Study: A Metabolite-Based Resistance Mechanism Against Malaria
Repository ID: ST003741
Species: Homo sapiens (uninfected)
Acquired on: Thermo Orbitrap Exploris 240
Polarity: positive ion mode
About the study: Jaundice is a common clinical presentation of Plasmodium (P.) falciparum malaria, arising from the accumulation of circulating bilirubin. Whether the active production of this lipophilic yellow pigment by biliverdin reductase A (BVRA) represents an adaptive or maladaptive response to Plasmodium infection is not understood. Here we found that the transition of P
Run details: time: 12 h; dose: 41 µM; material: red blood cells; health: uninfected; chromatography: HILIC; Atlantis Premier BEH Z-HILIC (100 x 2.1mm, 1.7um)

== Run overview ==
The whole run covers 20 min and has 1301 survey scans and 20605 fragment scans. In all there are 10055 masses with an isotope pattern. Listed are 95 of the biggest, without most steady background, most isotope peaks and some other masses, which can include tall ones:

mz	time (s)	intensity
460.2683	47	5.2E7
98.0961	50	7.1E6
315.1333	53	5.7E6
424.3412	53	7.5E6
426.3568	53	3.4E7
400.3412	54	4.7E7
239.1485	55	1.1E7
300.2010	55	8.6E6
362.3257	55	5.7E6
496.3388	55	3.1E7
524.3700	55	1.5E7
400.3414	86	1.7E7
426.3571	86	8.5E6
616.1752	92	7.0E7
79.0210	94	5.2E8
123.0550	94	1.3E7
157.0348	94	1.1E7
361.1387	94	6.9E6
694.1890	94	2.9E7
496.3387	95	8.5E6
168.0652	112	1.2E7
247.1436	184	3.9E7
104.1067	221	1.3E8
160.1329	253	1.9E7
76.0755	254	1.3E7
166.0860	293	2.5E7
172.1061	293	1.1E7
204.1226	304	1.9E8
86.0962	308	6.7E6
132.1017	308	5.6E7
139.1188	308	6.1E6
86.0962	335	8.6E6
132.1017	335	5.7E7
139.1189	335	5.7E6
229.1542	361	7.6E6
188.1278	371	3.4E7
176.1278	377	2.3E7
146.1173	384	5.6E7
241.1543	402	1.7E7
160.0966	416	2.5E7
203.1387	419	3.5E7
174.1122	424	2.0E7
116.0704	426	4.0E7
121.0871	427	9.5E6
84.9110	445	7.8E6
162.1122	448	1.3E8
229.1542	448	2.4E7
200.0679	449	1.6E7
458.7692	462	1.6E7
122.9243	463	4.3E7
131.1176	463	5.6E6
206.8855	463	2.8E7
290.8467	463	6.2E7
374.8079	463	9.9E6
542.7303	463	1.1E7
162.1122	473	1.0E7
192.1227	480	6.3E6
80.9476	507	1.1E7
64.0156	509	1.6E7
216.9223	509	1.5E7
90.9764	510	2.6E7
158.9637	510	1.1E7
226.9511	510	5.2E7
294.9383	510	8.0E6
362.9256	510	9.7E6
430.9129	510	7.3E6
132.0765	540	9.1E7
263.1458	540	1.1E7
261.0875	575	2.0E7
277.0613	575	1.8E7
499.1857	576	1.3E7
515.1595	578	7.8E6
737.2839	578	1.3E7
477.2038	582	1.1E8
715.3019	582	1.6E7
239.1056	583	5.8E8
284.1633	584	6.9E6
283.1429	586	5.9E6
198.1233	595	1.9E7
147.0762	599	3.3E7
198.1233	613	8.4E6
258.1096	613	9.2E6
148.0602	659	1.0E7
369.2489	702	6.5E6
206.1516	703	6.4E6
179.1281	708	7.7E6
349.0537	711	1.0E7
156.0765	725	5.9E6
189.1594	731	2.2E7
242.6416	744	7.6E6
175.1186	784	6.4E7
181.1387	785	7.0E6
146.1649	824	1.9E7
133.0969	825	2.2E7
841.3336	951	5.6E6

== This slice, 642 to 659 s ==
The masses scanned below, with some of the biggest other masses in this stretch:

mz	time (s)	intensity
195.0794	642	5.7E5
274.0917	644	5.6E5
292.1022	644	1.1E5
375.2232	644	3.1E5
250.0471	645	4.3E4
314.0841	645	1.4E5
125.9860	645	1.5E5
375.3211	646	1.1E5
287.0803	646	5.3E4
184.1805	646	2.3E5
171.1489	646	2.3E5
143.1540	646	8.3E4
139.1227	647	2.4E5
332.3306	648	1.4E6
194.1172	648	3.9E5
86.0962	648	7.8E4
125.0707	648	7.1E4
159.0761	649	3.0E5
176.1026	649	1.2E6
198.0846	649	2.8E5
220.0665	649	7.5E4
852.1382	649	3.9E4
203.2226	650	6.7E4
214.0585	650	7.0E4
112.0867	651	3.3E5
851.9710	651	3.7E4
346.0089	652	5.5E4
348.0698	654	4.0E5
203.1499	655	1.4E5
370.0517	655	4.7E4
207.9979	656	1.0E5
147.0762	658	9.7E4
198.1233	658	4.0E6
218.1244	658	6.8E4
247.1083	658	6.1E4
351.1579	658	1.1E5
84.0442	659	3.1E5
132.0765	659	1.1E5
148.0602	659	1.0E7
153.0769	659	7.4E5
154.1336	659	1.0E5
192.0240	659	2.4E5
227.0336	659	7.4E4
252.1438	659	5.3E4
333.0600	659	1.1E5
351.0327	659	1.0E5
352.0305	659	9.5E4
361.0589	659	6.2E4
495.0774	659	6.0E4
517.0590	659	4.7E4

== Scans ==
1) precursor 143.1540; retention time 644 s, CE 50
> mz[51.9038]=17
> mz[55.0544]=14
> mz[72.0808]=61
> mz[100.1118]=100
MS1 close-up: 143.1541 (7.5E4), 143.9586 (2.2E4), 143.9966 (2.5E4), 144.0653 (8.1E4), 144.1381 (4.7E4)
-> The ion is C8H19N2+. Estimated probability 1.00.
Peak formulas, by exact mass:
  m/z 100.1118 C6H14N+ (loss of C2H5N)
  m/z 72.0808 C4H10N+ (loss of C4H9N)
  m/z 55.0544 C4H7+ (loss of C4H12N2)

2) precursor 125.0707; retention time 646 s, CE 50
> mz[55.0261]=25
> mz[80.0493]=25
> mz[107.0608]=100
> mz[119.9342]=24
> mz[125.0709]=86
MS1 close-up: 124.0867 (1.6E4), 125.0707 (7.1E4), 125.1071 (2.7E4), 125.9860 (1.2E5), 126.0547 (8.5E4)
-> Likely formula C6H8N2O ([M+H]+, ion C6H9N2O+). Estimated probability 0.91.
Peak formulas, by exact mass:
  m/z 125.0709 precursor
  m/z 107.0608 C6H7N2+ (loss of H2O)
  m/z 80.0493 C5H6N+ (loss of CH3NO)
Candidates for C6H8N2O [M+H]+, with the chance of each:
  4-aminopyridine-3-methanol, Nc1ccncc1CO (6%)
  N#CC1=C(N)CCC1O (in silico) (4%)
  none of these (90%)

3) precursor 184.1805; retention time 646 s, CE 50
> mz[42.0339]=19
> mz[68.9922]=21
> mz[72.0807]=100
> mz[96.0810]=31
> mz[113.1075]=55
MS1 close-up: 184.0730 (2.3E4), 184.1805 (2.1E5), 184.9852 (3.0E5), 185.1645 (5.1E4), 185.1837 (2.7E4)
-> Likely formula C10H21N3 ([M+H]+, ion C10H22N3+). Estimated probability 0.91.
Peak formulas, by exact mass:
  m/z 113.1075 C6H13N2+ (loss of C4H9N)
  m/z 96.0810 C6H10N+ (loss of C4H12N2)
  m/z 72.0807 C4H10N+ (loss of C6H12N2)
  m/z 42.0339 C2H4N+ (loss of C8H18N2)
Candidates for C10H21N3 [M+H]+, with the chance of each:
  N'-(3,4,5,6-tetrahydro-2H-azepin-7-yl)butane-1,4-diamine, NCCCCNC1=NCCCCC1 (10%)
  N'-[3-(prop-2-ynylamino)propyl]butane-1,4-diamine, C#CCNCCCNCCCCN (5%)
  none of these (85%)

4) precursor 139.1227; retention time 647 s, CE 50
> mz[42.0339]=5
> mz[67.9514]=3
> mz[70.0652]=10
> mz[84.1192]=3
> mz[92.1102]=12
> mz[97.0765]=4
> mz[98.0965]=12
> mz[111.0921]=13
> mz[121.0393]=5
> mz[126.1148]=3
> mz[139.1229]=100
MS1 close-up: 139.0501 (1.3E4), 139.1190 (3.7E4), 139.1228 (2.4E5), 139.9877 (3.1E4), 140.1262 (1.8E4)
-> The ion is C8H15N2+. Estimated probability 1.00.
Peak formulas, by exact mass:
  m/z 139.1229 precursor
  m/z 111.0921 C6H11N2+ (loss of C2H4)
  m/z 98.0965 C6H12N+ (loss of C2H3N)
  m/z 97.0765 C5H9N2+ (loss of C3H6)
  m/z 70.0652 C4H8N+ (loss of C4H7N)
  m/z 42.0339 C2H4N+ (loss of C6H11N)

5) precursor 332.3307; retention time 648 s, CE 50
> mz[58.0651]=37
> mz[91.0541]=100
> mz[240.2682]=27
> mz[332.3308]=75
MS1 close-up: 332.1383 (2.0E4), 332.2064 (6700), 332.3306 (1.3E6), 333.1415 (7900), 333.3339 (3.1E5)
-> Benzyl-dimethyl-tetradecylammonium, CCCCCCCCCCCCCC[N+](C)(C)Cc1ccccc1 or a close isomer (C23H42N, [M]+). Estimated probability 0.97. Class: Benzene and substituted derivatives.
Peak formulas, by exact mass:
  m/z 332.3308 precursor
  m/z 240.2682 C16H34N+ (loss of C7H8)
  m/z 91.0541 C7H7+
  m/z 58.0651 C3H8N+

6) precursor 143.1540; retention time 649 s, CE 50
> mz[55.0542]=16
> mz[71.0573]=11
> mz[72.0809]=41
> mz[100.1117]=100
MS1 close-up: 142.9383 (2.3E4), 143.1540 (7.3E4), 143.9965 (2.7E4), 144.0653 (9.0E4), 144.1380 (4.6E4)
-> The ion is C8H19N2+. Estimated probability 1.00.
Peak formulas, by exact mass:
  m/z 100.1117 C6H14N+ (loss of C2H5N)
  m/z 72.0809 C4H10N+ (loss of C4H9N)
  m/z 55.0542 C4H7+ (loss of C4H12N2)

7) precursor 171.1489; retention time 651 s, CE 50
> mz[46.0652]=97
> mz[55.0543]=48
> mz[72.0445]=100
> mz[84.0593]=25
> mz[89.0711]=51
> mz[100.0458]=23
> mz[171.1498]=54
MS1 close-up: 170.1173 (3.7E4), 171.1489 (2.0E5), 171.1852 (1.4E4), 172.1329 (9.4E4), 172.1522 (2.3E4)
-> [M+H]+ of C9H18N2O: 3-Cyclohexyl-1,1-dimethylurea, CN(C)C(=O)NC1CCCCC1. Estimated probability 0.90. Class: Organic carbonic acids and derivatives.
Peak formulas, by exact mass:
  m/z 171.1498 precursor
  m/z 89.0711 C3H9N2O+ (loss of C6H10)
  m/z 72.0445 C3H6NO+ (loss of C6H13N)
  m/z 55.0543 C4H7+ (loss of C5H12N2O)
  m/z 46.0652 C2H8N+ (loss of C7H11NO)
Candidates for C9H18N2O [M+H]+, with the chance of each:
  3-Cyclohexyl-1,1-dimethylurea, CN(C)C(=O)NC1CCCCC1 (90%)
  none of these (10%)

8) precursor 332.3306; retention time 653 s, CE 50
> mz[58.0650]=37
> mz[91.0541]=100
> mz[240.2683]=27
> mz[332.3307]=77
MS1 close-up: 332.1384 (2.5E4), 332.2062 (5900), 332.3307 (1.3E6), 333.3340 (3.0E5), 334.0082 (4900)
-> The ion is C23H42N+. Estimated probability 1.00. Class: Benzene and substituted derivatives.
Peak formulas, by exact mass:
  m/z 332.3307 precursor
  m/z 240.2683 C16H34N+ (loss of C7H8)
  m/z 91.0541 C7H7+
  m/z 58.0650 C3H8N+

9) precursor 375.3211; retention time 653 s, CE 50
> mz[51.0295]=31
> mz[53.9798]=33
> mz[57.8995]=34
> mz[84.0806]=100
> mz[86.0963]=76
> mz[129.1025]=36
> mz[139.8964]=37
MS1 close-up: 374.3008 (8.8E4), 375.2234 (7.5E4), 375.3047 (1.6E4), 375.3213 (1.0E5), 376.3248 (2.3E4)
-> Ion formula probably C20H43N2O4+. Estimated probability 0.85.
Peak formulas, by exact mass:
  m/z 129.1025 C6H13N2O+
  m/z 86.0963 C5H12N+
  m/z 84.0806 C5H10N+

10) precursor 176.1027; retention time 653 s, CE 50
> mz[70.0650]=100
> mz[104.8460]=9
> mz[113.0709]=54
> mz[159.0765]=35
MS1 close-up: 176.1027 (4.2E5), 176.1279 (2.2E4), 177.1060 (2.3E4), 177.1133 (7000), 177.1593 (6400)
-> Likely Citrulline, NC(=O)NCCCC(N)C(=O)O (C6H13N3O3, [M+H]+). Estimated probability 0.80. Class: Carboxylic acids and derivatives.
Peak formulas, by exact mass:
  m/z 159.0765 C6H11N2O3+ (loss of NH3)
  m/z 113.0709 C5H9N2O+ (loss of CH5NO2)
  m/z 70.0650 C4H8N+ (loss of C2H6N2O3)
Candidates for C6H13N3O3 [M+H]+, with the chance of each:
  Citrulline, NC(=O)NCCCC(N)C(=O)O (80%)
  none of these (20%)

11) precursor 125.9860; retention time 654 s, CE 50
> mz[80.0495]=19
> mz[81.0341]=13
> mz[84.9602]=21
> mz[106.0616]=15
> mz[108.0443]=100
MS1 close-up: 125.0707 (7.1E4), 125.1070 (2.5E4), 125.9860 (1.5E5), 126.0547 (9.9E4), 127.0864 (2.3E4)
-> Unknown.

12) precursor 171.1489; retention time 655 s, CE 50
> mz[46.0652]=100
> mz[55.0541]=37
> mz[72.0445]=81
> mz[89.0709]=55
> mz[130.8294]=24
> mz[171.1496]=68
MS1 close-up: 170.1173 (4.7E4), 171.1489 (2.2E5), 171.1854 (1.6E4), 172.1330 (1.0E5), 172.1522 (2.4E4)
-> Likely formula C9H18N2O ([M+H]+, ion C9H19N2O+). Estimated probability 0.99. Class: Organic carbonic acids and derivatives.
Peak formulas, by exact mass:
  m/z 171.1496 precursor
  m/z 89.0709 C3H9N2O+ (loss of C6H10)
  m/z 72.0445 C3H6NO+ (loss of C6H13N)
  m/z 55.0541 C4H7+ (loss of C5H12N2O)
  m/z 46.0652 C2H8N+ (loss of C7H11NO)
Candidates for C9H18N2O [M+H]+, with the chance of each:
  3-Cyclohexyl-1,1-dimethylurea, CN(C)C(=O)NC1CCCCC1 (31%)
  none of these (69%)

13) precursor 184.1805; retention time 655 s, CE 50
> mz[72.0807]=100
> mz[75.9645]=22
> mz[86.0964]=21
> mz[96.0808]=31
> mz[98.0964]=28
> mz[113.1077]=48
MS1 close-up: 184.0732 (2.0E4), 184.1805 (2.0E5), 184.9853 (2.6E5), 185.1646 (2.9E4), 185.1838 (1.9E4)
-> Likely formula C10H21N3 ([M+H]+, ion C10H22N3+). Estimated probability 0.90.
Peak formulas, by exact mass:
  m/z 113.1077 C6H13N2+ (loss of C4H9N)
  m/z 98.0964 C6H12N+ (loss of C4H10N2)
  m/z 96.0808 C6H10N+ (loss of C4H12N2)
  m/z 86.0964 C5H12N+ (loss of C5H10N2)
  m/z 72.0807 C4H10N+ (loss of C6H12N2)
Candidates for C10H21N3 [M+H]+, with the chance of each:
  N'-(3,4,5,6-tetrahydro-2H-azepin-7-yl)butane-1,4-diamine, NCCCCNC1=NCCCCC1 (18%)
  none of these (82%)

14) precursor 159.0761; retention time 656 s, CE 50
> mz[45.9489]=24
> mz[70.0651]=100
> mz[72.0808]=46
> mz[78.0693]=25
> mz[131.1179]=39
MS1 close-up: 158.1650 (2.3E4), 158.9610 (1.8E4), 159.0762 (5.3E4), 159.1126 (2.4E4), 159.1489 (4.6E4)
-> Appears at about the same time as scan 10, and the two masses fit one molecule, C6H13N3O3, as [M+H]+ there and [M+H-NH3]+ here. The ion is then C6H11N2O3+.
Peak formulas, by exact mass:
  m/z 72.0808 C4H10N+ (loss of C2HNO3)
  m/z 70.0651 C4H8N+ (loss of C2H3NO3)

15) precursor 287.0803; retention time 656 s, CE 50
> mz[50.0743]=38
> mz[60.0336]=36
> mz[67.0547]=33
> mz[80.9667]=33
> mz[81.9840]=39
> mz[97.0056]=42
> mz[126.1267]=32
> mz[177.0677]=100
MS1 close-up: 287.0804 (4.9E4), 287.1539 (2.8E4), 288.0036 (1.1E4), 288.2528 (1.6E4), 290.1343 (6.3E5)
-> Ion formula probably C9H21O6P2+. This scan alone may not settle the call.

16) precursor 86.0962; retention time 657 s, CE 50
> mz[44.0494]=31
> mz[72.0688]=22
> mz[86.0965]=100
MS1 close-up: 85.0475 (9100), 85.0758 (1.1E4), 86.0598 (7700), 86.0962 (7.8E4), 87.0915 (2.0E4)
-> The ion is C5H12N+. This scan alone may not settle the call. Estimated probability 0.98.
Peak formulas, by exact mass:
  m/z 86.0965 precursor
  m/z 44.0494 C2H6N+ (loss of C3H6)
Candidates for C5H11N [M+H]+, with the chance of each:
  Piperidine, C1CCNCC1 (31%)
  none of these (69%)

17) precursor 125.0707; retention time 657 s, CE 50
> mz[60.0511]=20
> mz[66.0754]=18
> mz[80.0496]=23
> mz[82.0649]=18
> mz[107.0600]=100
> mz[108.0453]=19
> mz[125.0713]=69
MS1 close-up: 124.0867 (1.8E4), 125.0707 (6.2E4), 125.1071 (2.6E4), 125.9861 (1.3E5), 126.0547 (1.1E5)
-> Likely formula C6H8N2O ([M+H]+, ion C6H9N2O+). Estimated probability 0.98. Class: Phenols.
Peak formulas, by exact mass:
  m/z 125.0713 precursor
  m/z 107.0600 C6H7N2+ (loss of H2O)
  m/z 82.0649 C5H8N+ (loss of HNCO)
  m/z 80.0496 C5H6N+ (loss of CH3NO)
Candidates for C6H8N2O [M+H]+, with the chance of each:
  2,4-diaminophenol, Nc1ccc(O)c(N)c1 (49%)
  2,6-diaminophenol, Nc1cccc(N)c1O (3%)
  1,2,3,3a-tetrahydrocyclopenta[c]pyrazol-3-ol, OC1NNC2=CC=CC21 (3%)
  none of these (45%)

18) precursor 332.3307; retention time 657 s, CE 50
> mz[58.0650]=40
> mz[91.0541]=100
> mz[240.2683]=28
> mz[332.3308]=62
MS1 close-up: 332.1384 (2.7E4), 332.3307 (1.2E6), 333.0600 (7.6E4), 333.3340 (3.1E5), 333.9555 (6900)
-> The ion is C23H42N+. Estimated probability 1.00. Class: Benzene and substituted derivatives.
Peak formulas, by exact mass:
  m/z 332.3308 precursor
  m/z 240.2683 C16H34N+ (loss of C7H8)
  m/z 91.0541 C7H7+
  m/z 58.0650 C3H8N+

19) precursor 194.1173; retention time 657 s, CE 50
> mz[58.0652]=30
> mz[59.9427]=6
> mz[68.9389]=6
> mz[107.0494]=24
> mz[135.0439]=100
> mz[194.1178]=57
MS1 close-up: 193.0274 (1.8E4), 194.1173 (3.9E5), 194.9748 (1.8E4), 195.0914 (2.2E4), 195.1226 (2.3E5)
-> Losses from the precursor: C3H9N to 135.0439. By mass alone: 107.0494 C7H7O+, 58.0652 C3H8N+.

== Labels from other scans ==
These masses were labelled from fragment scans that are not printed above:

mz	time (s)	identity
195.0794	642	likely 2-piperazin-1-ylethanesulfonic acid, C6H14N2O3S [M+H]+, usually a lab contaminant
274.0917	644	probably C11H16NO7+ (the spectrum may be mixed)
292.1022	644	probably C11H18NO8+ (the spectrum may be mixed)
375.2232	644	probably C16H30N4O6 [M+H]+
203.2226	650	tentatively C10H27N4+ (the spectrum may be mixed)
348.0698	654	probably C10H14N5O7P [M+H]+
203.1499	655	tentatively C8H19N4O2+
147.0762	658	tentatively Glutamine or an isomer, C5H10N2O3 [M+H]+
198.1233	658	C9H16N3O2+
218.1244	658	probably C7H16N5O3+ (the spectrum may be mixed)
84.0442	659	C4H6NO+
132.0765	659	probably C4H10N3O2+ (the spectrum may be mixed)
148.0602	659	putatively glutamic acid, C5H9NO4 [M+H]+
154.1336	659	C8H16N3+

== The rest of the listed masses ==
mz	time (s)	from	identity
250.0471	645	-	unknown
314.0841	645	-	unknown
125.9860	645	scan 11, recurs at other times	unknown (perhaps background, or a peak's tail)
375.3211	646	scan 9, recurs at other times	tentatively C20H43N2O4+ (perhaps background, or a peak's tail)
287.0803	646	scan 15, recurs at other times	tentatively C9H21O6P2+ (perhaps background, or a peak's tail)
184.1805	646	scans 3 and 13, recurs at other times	probably C10H21N3 [M+H]+ (perhaps background, or a peak's tail)
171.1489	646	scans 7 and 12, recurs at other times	3-Cyclohexyl-1,1-dimethylurea, C9H18N2O [M+H]+ (perhaps background, or a peak's tail)
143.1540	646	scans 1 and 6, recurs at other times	C8H19N2+ (perhaps background, or a peak's tail)
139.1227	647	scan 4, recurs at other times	C8H15N2+ (perhaps background, or a peak's tail)
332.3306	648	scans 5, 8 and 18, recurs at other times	Benzyl-dimethyl-tetradecylammonium or an isomer, C23H42N [M]+, usually a lab contaminant (perhaps background, or a peak's tail)
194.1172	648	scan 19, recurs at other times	unknown (perhaps background, or a peak's tail)
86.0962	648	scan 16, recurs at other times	probably C5H12N+ (perhaps background, or a peak's tail)
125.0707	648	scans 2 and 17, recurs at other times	probably C6H8N2O [M+H]+ (perhaps background, or a peak's tail)
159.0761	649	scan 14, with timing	probably [M+H-NH3]+ of the molecule that gives 176.1026 (likely Citrulline)
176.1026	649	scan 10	likely Citrulline, C6H13N3O3 [M+H]+
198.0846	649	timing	probably [M+Na]+ of the molecule that gives 176.1026 (likely Citrulline)
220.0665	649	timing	probably [M+2Na-H]+ of the molecule that gives 176.1026 (likely Citrulline)
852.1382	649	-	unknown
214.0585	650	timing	probably [M+K]+ of the molecule that gives 176.1026 (likely Citrulline)
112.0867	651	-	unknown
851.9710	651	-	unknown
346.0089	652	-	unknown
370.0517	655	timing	probably [M+Na]+ of the molecule that gives 348.0698 (C10H14N5O7P)
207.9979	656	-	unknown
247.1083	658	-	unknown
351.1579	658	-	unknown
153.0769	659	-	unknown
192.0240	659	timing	probably [M+2Na-H]+ of the molecule that gives 148.0602 (putatively glutamic acid)
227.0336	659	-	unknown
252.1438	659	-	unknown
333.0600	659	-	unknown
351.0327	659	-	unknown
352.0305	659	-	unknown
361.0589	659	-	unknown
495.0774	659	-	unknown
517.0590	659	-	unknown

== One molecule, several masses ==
- At 649 s, 5 masses probably come from one molecule, likely Citrulline (C6H13N3O3): 176.1026 [M+H]+, 198.0846 [M+Na]+, 214.0585 [M+K]+, 220.0665 [M+2Na-H]+ and 159.0761 [M+H-NH3]+.
- At 654 s, 2 masses probably come from one molecule, C10H14N5O7P: 348.0698 [M+H]+ and 370.0517 [M+Na]+.
- At 659 s, 2 masses probably come from one molecule, putatively glutamic acid (C5H9NO4): 148.0602 [M+H]+ and 192.0240 [M+2Na-H]+.